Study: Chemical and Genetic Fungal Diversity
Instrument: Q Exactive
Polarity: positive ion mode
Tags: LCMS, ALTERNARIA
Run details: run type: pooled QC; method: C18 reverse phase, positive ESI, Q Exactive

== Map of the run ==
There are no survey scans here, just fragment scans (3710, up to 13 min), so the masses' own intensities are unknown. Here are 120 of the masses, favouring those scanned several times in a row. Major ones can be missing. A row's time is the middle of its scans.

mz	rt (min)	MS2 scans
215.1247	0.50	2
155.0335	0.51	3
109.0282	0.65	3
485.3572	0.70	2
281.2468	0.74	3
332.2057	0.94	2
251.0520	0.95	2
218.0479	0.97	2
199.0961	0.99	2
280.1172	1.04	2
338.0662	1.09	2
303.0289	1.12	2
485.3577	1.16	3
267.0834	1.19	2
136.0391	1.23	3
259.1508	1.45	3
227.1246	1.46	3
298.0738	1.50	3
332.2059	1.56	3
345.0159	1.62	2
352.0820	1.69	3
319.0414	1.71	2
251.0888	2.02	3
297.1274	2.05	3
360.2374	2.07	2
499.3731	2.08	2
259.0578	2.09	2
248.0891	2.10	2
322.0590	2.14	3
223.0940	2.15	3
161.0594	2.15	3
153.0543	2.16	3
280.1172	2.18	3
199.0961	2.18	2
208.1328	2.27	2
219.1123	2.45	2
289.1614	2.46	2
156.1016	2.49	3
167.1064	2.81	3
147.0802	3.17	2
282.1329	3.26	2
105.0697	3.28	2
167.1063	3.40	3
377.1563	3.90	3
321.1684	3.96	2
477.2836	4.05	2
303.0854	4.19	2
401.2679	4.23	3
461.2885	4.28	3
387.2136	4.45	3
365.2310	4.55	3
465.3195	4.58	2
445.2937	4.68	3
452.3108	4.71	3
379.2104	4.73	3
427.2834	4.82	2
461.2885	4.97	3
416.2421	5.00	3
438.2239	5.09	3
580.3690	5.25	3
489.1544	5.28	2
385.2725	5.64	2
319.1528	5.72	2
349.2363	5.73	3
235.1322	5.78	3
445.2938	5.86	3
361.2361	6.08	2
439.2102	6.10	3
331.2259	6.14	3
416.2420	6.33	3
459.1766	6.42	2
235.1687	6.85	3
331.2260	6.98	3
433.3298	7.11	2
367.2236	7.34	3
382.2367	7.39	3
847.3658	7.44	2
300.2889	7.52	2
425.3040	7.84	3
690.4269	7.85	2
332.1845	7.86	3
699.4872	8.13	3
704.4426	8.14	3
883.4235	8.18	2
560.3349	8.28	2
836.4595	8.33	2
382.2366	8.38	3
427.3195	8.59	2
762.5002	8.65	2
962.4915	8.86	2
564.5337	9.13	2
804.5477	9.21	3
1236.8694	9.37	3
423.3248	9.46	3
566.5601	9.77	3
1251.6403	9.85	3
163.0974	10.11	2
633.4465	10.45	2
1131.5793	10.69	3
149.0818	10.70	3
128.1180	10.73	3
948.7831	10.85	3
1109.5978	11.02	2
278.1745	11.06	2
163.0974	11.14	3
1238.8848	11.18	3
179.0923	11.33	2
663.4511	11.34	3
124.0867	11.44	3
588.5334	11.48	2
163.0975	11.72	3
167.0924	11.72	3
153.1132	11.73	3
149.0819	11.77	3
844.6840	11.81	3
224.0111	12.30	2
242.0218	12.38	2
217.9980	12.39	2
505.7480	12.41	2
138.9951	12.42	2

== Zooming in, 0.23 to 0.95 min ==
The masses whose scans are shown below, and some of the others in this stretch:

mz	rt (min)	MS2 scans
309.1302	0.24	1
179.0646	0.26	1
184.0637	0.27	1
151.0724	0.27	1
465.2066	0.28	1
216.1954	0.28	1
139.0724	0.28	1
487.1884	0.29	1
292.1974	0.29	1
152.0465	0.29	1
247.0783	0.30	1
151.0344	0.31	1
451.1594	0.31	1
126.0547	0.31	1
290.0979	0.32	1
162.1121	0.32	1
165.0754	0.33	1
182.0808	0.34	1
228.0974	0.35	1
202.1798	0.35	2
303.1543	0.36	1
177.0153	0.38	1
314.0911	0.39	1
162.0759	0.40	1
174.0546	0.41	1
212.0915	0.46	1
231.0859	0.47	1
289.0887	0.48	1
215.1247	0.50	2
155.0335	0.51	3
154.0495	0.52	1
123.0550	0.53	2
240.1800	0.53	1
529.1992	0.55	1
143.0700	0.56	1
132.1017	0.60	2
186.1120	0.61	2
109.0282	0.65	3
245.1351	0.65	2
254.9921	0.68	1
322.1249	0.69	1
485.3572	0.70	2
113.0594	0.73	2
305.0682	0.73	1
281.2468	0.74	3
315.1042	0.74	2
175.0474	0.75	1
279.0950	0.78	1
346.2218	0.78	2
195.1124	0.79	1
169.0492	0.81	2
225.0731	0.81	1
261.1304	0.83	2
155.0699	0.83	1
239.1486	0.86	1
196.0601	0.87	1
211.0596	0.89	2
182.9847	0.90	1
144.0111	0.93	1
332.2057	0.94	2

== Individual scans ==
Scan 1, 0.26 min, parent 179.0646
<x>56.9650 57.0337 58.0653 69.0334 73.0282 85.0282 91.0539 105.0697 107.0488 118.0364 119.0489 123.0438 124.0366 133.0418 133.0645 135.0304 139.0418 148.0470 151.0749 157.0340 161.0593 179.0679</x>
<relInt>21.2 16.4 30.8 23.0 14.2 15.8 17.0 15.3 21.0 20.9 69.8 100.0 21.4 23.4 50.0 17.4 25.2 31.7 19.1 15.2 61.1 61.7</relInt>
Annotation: The ion is C4H8N6NaO+. This ion alone may not settle the call.

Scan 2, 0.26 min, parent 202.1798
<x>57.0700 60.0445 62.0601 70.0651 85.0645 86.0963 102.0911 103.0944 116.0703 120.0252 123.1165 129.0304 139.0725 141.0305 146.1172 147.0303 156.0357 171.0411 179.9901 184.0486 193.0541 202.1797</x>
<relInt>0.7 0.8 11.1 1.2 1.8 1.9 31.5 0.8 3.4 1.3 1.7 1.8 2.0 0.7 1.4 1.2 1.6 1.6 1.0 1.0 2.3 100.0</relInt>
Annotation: Likely 4-Hydroxy-1-(2-hydroxyethyl)-2,2,6,6-tetramethylpiperidine, CC1(C)CC(O)CC(C)(C)N1CCO (C11H23NO2, [M+H]+).
Possible structures for C11H23NO2 [M+H]+ (probability): 4-Hydroxy-1-(2-hydroxyethyl)-2,2,6,6-tetramethylpiperidine, CC1(C)CC(O)CC(C)(C)N1CCO: 0.75 | 1-(2-hydroxyethyl)-2,2,5,6-tetramethylpiperidin-4-ol, CC1C(O)CC(C)(C)N(CCO)C1C: 0.04 | 1-(2-hydroxyethyl)-2,2,5,5-tetramethylpiperidin-4-ol, CC1(C)CN(CCO)C(C)(C)CC1O: 0.04 | none of these: 0.17
Peak assignments: 62.0601 C2H8NO+ | 85.0645 C5H9O+ | 86.0963 C5H12N+ | 102.0911 C5H12NO+ | 116.0703 C5H10NO2+ (C6H14 lost) | 123.1165 C9H15+ | 146.1172 C7H16NO2+ (C4H8 lost) | 202.1797 C11H24NO2+ (precursor)

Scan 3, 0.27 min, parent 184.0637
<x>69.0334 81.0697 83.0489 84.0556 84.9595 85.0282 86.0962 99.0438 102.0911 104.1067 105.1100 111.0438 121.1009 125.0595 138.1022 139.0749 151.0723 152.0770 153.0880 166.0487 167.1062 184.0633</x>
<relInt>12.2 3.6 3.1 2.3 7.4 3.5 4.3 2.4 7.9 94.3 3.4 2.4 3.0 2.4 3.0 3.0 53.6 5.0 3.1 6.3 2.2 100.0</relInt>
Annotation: [M+H]+ of C5H13NO4S; best candidate, uncertain: choline sulfate, C[N+](C)(C)CCOS(=O)(=O)[O-]. This scan alone may not settle the call.
Possible structures for C5H13NO4S [M+H]+ (probability): choline sulfate, C[N+](C)(C)CCOS(=O)(=O)[O-]: 0.66 | none of these: 0.34
Peak assignments: 69.0334 C4H5O+ | 86.0962 C5H12N+ (H2O4S lost) | 102.0911 C5H12NO+ (H2O3S lost) | 104.1067 C5H14NO+ (SO3 lost) | 184.0633 C5H14NO4S+ (precursor)

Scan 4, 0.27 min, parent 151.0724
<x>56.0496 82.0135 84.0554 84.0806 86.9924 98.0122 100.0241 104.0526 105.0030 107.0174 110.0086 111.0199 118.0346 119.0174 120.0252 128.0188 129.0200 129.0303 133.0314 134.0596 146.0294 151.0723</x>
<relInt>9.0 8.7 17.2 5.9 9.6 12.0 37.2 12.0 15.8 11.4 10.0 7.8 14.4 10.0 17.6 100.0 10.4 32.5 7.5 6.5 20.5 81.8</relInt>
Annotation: Low-mass fragments fit 84.0806 C5H10N+, 84.0554 C3H6N3+.

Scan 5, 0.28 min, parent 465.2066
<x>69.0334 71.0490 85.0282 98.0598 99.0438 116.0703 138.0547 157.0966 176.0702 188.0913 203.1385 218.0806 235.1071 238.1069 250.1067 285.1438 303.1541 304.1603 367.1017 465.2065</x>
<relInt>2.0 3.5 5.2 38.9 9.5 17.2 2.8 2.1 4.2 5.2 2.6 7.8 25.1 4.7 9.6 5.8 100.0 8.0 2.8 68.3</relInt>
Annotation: [M+H]+ of C19H32N2O11; a weak lead is COC1=C(NC(CCC(N)=O)COC2OC(CO)C(O)C(O)C2O)CC(O)(CO)CC1=O or something close to it.
Possible structures for C19H32N2O11 [M+H]+ (probability): COC1=C(NC(CCC(N)=O)COC2OC(CO)C(O)C(O)C2O)CC(O)(CO)CC1=O: 0.26 | COC1=C(NC(CCC(N)=O)COC2C(CO)OC(O)C(O)C2O)CC(O)(CO)CC1=O: 0.13 | none of these: 0.61
Peak assignments: 85.0282 C4H5O2+ | 98.0598 C5H8NO+ | 99.0438 C5H7O2+ | 116.0703 C5H10NO2+ | 176.0702 C10H10NO2+ | 188.0913 C8H14NO4+ | 218.0806 C12H12NO3+ | 235.1071 C12H15N2O3+ | 238.1069 C12H16NO4+ | 250.1067 C13H16NO4+ | 285.1438 C13H21N2O5+ | 303.1541 C13H23N2O6+ | 465.2065 C19H33N2O11+ (precursor)

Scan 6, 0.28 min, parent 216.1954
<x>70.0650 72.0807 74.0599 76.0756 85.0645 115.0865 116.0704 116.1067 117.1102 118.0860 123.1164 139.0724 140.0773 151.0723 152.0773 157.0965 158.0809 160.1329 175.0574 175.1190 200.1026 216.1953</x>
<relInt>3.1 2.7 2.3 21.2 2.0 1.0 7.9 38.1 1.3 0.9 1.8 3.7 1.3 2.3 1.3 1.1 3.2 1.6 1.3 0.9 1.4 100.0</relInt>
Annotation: Ion C12H26NO2+, likely [M+H]+ of C12H25NO2; structure open.
Possible structures for C12H25NO2 [M+H]+ (probability): 1-(2-hydroxypropyl)-2,2,6,6-tetramethylpiperidin-4-ol, CC(O)CN1C(C)(C)CC(O)CC1(C)C: 0.11 | 1-(3-hydroxypropyl)-2,2,6,6-tetramethylpiperidin-4-ol, CC1(C)CC(O)CC(C)(C)N1CCCO (in silico): 0.08 | none of these: 0.81
Peak assignments: 70.0650 C4H8N+ | 72.0807 C4H10N+ | 74.0599 C3H8NO+ | 76.0756 C3H10NO+ | 85.0645 C5H9O+ | 116.0704 C5H10NO2+ | 116.1067 C6H14NO+ | 123.1164 C9H15+ | 160.1329 C8H18NO2+ (C4H8 lost) | 216.1953 C12H26NO2+ (precursor)

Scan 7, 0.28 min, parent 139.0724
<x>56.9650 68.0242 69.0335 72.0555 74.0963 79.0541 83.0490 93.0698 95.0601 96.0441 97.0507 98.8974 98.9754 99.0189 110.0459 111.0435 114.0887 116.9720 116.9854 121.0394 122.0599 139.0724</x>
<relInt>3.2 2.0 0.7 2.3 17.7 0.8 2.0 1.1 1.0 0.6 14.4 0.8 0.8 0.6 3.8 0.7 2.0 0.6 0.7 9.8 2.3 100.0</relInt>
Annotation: Ion formula probably C4H7N6+.

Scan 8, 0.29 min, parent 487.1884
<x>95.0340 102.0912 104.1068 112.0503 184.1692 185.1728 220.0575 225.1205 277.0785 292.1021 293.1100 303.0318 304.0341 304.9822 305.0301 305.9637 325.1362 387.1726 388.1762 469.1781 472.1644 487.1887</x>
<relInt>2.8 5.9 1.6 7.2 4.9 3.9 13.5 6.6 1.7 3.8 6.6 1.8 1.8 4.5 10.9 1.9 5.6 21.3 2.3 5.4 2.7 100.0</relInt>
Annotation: Appears at about the same time as scan 5, and together they fit one molecule, C19H32N2O11, as [M+H]+ there and [M+Na]+ here. That would make the ion C19H32N2NaO11+.
Peak assignments: 95.0340 C2H7O4+ | 102.0912 C5H12NO+ | 104.1068 C5H14NO+ | 184.1692 C11H22NO+ | 220.0575 C9H11NNaO4+ | 225.1205 C9H18N2NaO3+ | 277.0785 C11H14N2NaO5+ | 292.1021 C11H18NO8+ | 293.1100 C12H18N2NaO5+ | 303.0318 C9H12NaO10+ | 325.1362 C13H22N2NaO6+ | 387.1726 C15H28N2NaO8+ | 469.1781 C19H30N2NaO10+ (H2O lost) | 472.1644 C18H29N2NaO11+• | 487.1887 C19H32N2NaO11+ (precursor)

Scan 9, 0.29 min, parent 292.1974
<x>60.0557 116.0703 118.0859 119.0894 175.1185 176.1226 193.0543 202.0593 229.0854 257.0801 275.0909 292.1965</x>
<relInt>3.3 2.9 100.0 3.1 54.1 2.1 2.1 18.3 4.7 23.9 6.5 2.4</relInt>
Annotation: Low-mass fragments fit 118.0859 C5H12NO2+.

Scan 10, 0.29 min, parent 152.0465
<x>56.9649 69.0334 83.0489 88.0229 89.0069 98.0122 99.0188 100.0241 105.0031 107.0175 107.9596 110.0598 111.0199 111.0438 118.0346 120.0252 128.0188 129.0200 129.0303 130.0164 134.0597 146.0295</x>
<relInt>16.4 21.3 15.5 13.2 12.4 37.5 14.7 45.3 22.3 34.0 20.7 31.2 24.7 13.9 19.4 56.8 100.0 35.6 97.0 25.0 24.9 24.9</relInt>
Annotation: Low-mass fragments fit 111.0438 C6H7O2+, 99.0188 C3H3N2O2+, 83.0489 C5H7O+, 69.0334 C4H5O+.

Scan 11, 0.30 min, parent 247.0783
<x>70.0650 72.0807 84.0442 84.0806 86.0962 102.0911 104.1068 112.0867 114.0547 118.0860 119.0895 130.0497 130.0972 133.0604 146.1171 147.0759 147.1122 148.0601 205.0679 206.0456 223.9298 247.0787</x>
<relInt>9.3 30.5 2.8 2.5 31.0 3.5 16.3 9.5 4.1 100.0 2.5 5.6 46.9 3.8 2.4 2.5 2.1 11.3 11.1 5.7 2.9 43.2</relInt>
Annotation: Neutral losses: C2H2O to 205.0679. Low-mass fragments fit 130.0497 C5H8NO3+, 112.0867 C5H10N3+, 72.0807 C4H10N+, 70.0650 C4H8N+.

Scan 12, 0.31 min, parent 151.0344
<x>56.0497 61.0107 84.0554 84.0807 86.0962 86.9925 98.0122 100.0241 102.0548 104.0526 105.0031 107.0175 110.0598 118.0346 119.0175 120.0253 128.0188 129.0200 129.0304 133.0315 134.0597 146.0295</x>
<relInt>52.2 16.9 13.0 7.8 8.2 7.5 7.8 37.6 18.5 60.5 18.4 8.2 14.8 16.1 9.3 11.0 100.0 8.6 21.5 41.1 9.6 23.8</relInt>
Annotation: Probably not a sample metabolite as such: magnesium adduct ion, MgC5H7N2O2+. This scan alone may not settle the call.

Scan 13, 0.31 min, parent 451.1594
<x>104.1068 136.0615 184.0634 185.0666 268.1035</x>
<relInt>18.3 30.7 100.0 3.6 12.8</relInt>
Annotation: Low-mass fragments fit 136.0615 C5H6N5+, 104.1068 C5H14NO+. Often a marker: 136.0615 (protonated adenine), 104.1068 (choline); isomers are possible.

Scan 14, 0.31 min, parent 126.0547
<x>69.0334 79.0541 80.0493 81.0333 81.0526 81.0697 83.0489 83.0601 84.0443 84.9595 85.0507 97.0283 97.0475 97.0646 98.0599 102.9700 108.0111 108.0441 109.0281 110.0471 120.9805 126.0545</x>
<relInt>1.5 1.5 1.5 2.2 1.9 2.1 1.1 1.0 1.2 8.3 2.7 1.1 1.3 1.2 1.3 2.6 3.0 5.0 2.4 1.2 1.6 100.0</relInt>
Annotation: The ion is C6H8NO2+. May be an in-source fragment.

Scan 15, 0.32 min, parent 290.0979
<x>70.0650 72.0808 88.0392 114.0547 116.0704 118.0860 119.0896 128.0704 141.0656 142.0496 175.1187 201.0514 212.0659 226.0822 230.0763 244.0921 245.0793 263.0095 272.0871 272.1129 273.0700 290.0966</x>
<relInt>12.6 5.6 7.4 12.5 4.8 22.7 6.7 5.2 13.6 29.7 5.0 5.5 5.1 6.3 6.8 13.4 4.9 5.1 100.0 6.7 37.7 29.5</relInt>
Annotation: The ion is C10H16N3O7+.
Peak assignments: 70.0650 C4H8N+ | 72.0808 C4H10N+ | 88.0392 C3H6NO2+ | 114.0547 C5H8NO2+ | 116.0704 C5H10NO2+ | 118.0860 C5H12NO2+ | 128.0704 C6H10NO2+ | 141.0656 C6H9N2O2+ | 142.0496 C6H8NO3+ | 212.0659 C8H10N3O4+ (C2H6O3 lost) | 226.0822 C9H12N3O4+ (CH2O2 + H2O lost) | 230.0763 C8H12N3O5+ (C2H4O2 lost) | 244.0921 C9H14N3O5+ (CH2O2 lost) | 272.0871 C10H14N3O6+ (H2O lost) | 290.0966 C10H16N3O7+ (precursor)

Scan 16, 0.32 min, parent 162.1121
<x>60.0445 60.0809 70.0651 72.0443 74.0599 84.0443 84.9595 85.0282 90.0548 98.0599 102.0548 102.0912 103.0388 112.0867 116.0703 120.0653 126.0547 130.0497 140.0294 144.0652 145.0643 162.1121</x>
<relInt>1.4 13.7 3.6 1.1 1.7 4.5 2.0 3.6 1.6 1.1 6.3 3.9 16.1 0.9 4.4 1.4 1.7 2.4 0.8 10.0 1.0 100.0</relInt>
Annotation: The ion is C7H16NO3+.
Peak assignments: 60.0445 C2H6NO+ | 60.0809 C3H10N+ | 70.0651 C4H8N+ (C3H8O3 lost) | 72.0443 C3H6NO+ (C4H10O2 lost) | 74.0599 C3H8NO+ (C4H8O2 lost) | 84.0443 C4H6NO+ | 85.0282 C4H5O2+ | 90.0548 C3H8NO2+ (C4H8O lost) | 98.0599 C5H8NO+ | 102.0548 C4H8NO2+ (C3H8O lost) | 102.0912 C5H12NO+ (C2H4O2 lost) | 103.0388 C4H7O3+ (C3H9N lost) | 116.0703 C5H10NO2+ (C2H6O lost) | 120.0653 C4H10NO3+ (C3H6 lost) | 162.1121 C7H16NO3+ (precursor)

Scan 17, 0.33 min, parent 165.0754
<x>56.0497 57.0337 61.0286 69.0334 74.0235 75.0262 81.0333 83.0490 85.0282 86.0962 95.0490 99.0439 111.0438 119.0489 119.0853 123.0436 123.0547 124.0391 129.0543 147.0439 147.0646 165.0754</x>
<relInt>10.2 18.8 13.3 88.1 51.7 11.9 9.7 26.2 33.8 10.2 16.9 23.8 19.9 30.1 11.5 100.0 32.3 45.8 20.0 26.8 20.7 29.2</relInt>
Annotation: Neutral losses: H2O to 147.0646, 2 H2O to 129.0543, 3 H2O to 111.0438. Low-mass fragments fit 123.0547 C6H7N2O+, 99.0439 C5H7O2+, 86.0962 C5H12N+, 61.0286 C2H5O2+, 57.0337 C3H5O+, 56.0497 C3H6N+.

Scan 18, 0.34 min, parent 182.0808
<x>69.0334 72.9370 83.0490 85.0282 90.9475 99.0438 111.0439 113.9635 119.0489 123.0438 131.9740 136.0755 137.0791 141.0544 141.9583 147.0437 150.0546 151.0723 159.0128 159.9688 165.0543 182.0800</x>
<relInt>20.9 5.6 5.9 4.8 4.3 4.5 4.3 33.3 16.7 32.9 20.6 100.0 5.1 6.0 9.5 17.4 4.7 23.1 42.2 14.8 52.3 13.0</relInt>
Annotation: Likely Tyrosine, NC(Cc1ccc(O)cc1)C(=O)O (C9H11NO3, [M+H]+).
Possible structures for C9H11NO3 [M+H]+ (probability): Tyrosine, NC(Cc1ccc(O)cc1)C(=O)O: 0.82 | none of these: 0.18
Peak assignments: 69.0334 C4H5O+ | 83.0490 C5H7O+ (C4H5NO2 lost) | 85.0282 C4H5O2+ (C5H7NO lost) | 99.0438 C5H7O2+ (C4H5NO lost) | 111.0439 C6H7O2+ (C3H5NO lost) | 119.0489 C8H7O+ (CH5NO2 lost) | 123.0438 C7H7O2+ (C2H5NO lost) | 136.0755 C8H10NO+ tyrosine immonium | 141.0544 C7H9O3+ (C2H3N lost) | 147.0437 C9H7O2+ (H2O + NH3 lost) | 150.0546 C8H8NO2+ (CH4O lost) | 165.0543 C9H9O3+ (NH3 lost) | 182.0800 C9H12NO3+ (precursor)

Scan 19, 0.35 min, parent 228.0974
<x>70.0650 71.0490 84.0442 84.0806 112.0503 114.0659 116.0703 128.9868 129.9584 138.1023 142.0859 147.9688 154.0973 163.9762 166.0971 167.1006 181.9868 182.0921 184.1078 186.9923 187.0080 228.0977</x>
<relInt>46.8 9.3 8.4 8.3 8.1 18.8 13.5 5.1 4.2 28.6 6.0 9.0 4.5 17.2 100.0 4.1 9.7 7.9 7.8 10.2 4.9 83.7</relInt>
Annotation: Ion C9H14N3O4+, likely [M+H]+ of C9H13N3O4; structure open.
Peak assignments: 70.0650 C4H8N+ | 71.0490 C4H7O+ | 84.0442 C4H6NO+ | 84.0806 C5H10N+ | 112.0503 C4H6N3O+ | 114.0659 C4H8N3O+ | 116.0703 C5H10NO2+ | 138.1023 C7H12N3+ (C2H2O4 lost) | 142.0859 C7H12NO2+ (C2H2N2O2 lost) | 154.0973 C7H12N3O+ (C2H2O3 lost) | 166.0971 C8H12N3O+ (CH2O3 lost) | 182.0921 C8H12N3O2+ (CH2O2 lost) | 184.1078 C8H14N3O2+ (CO2 lost) | 228.0977 C9H14N3O4+ (precursor)

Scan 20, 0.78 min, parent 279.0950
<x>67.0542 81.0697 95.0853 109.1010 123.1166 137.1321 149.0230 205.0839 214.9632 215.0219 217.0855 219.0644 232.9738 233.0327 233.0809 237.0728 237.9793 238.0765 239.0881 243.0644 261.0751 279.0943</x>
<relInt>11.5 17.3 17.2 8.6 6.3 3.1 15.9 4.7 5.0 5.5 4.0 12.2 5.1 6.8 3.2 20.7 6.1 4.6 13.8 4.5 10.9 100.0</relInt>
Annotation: Low-mass fragments fit 95.0853 C7H11+, 81.0697 C6H9+, 67.0542 C5H7+.

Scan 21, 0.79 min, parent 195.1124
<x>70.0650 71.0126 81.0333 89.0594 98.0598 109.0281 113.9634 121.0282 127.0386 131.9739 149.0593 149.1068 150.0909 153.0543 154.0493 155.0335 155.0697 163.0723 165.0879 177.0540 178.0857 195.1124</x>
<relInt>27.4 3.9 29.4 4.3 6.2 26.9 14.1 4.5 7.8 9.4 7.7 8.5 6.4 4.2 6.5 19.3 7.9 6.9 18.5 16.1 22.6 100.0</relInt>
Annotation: Ion formula probably C10H15N2O2+.
Possible structures for C10H14N2O2 [M+H]+ (probability): O=C1C2CCCN2C(=O)C2CCCN12: 0.22 | C=CCC1NC(=O)C2CCCN2C1=O: 0.05 | none of these: 0.73
Peak assignments: 70.0650 C4H8N+ | 71.0126 C3H3O2+ | 81.0333 C5H5O+ | 98.0598 C5H8NO+ (C5H7NO lost) | 109.0281 C6H5O2+ (C4H10N2 lost) | 121.0282 C7H5O2+ (C3H10N2 lost) | 149.0593 C9H9O2+ (CH6N2 lost) | 149.1068 C9H13N2+ (CH2O2 lost) | 150.0909 C9H12NO+ (CH3NO lost) | 178.0857 C10H12NO2+ (NH3 lost) | 195.1124 C10H15N2O2+ (precursor)

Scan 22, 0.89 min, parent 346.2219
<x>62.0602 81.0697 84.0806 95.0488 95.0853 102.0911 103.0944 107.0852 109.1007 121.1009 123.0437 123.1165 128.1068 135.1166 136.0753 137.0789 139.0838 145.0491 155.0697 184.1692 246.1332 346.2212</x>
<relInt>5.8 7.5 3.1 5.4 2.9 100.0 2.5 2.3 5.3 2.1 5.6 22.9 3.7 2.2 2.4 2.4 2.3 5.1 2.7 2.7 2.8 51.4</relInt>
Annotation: Ion C17H32NO6+, likely [M+H]+ of C17H31NO6; structure open.
Peak assignments: 62.0602 C2H8NO+ | 81.0697 C6H9+ | 95.0488 C6H7O+ | 102.0911 C5H12NO+ | 109.1007 C8H13+ | 123.0437 C7H7O2+ | 123.1165 C9H15+ | 145.0491 C6H9O4+ | 346.2212 C17H32NO6+ (precursor)

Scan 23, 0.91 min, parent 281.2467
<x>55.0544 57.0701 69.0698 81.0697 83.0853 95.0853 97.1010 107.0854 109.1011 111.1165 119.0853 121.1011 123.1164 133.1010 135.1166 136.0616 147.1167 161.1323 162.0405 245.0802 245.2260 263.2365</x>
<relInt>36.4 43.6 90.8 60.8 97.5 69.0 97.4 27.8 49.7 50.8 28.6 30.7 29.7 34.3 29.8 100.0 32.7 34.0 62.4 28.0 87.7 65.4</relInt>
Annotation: Neutral losses: H2O to 263.2365, 2 H2O to 245.2260. Low-mass fragments fit 135.1166 C10H15+, 123.1164 C9H15+, 121.1011 C9H13+, 111.1165 C8H15+, 109.1011 C8H13+, 107.0854 C8H11+, 97.1010 C7H13+, 95.0853 C7H11+, 83.0853 C6H11+, 81.0697 C6H9+, 69.0698 C5H9+, 57.0701 C4H9+, 55.0544 C4H7+.

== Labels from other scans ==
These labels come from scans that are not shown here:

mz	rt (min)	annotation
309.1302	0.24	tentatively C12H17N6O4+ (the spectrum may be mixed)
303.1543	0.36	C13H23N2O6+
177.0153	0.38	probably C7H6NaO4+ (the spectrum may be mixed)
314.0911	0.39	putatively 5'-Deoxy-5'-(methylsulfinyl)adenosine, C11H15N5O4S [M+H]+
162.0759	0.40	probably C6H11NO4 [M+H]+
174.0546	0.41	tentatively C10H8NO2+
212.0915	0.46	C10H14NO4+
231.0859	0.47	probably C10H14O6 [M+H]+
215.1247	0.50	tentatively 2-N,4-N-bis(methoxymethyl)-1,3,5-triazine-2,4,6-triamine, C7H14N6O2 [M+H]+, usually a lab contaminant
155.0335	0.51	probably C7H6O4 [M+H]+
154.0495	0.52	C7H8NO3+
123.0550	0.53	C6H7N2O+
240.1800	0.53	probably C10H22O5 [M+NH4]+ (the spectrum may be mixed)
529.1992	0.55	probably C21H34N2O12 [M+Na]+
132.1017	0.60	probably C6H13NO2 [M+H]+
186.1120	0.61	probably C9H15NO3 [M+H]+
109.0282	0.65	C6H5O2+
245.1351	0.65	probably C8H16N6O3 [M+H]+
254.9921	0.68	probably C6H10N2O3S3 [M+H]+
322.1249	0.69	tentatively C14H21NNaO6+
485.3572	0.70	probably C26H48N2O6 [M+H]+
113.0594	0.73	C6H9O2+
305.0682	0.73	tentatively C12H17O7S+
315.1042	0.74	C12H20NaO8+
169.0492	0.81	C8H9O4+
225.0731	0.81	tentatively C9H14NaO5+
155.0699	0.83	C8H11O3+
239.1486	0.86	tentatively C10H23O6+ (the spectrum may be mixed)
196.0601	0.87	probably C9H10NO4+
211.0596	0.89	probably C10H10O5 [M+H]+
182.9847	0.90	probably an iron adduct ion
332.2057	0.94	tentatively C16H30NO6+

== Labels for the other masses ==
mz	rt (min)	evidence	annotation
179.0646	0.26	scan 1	probably C4H8N6NaO+
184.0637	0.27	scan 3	tentatively choline sulfate, C5H13NO4S [M+H]+
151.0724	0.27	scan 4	unassigned
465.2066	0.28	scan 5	tentatively COC1=C(NC(CCC(N)=O)COC2OC(CO)C(O)C(O)C2O)CC(O)(CO)CC1=O or an isomer, C19H32N2O11 [M+H]+
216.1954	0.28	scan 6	probably C12H25NO2 [M+H]+
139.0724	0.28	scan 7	tentatively C4H7N6+
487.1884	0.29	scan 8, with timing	probably [M+Na]+ of the molecule that gives 465.2066 (C19H32N2O11)
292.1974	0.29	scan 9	unassigned
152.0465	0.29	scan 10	unassigned
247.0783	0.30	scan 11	unassigned
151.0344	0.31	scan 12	probably a magnesium adduct ion
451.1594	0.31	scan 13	unassigned
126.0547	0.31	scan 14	probably C6H8NO2+
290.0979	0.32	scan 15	C10H16N3O7+
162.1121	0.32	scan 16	C7H16NO3+
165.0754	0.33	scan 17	unassigned
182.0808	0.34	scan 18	likely Tyrosine, C9H11NO3 [M+H]+
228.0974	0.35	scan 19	probably C9H13N3O4 [M+H]+
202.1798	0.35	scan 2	likely 4-Hydroxy-1-(2-hydroxyethyl)-2,2,6,6-tetramethylpiperidine, C11H23NO2 [M+H]+, usually a lab contaminant
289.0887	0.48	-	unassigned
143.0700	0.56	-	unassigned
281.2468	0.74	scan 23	unassigned
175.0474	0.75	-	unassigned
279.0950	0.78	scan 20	unassigned
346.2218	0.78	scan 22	probably C17H31NO6 [M+H]+
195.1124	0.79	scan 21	tentatively C10H15N2O2+
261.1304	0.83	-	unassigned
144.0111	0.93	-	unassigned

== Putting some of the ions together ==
- At 0.28 min, 2 masses probably come from one molecule, tentatively COC1=C(NC(CCC(N)=O)COC2OC(CO)C(O)C(O)C2O)CC(O)(CO)CC1=O or an isomer (C19H32N2O11): 465.2066 [M+H]+ and 487.1884 [M+Na]+.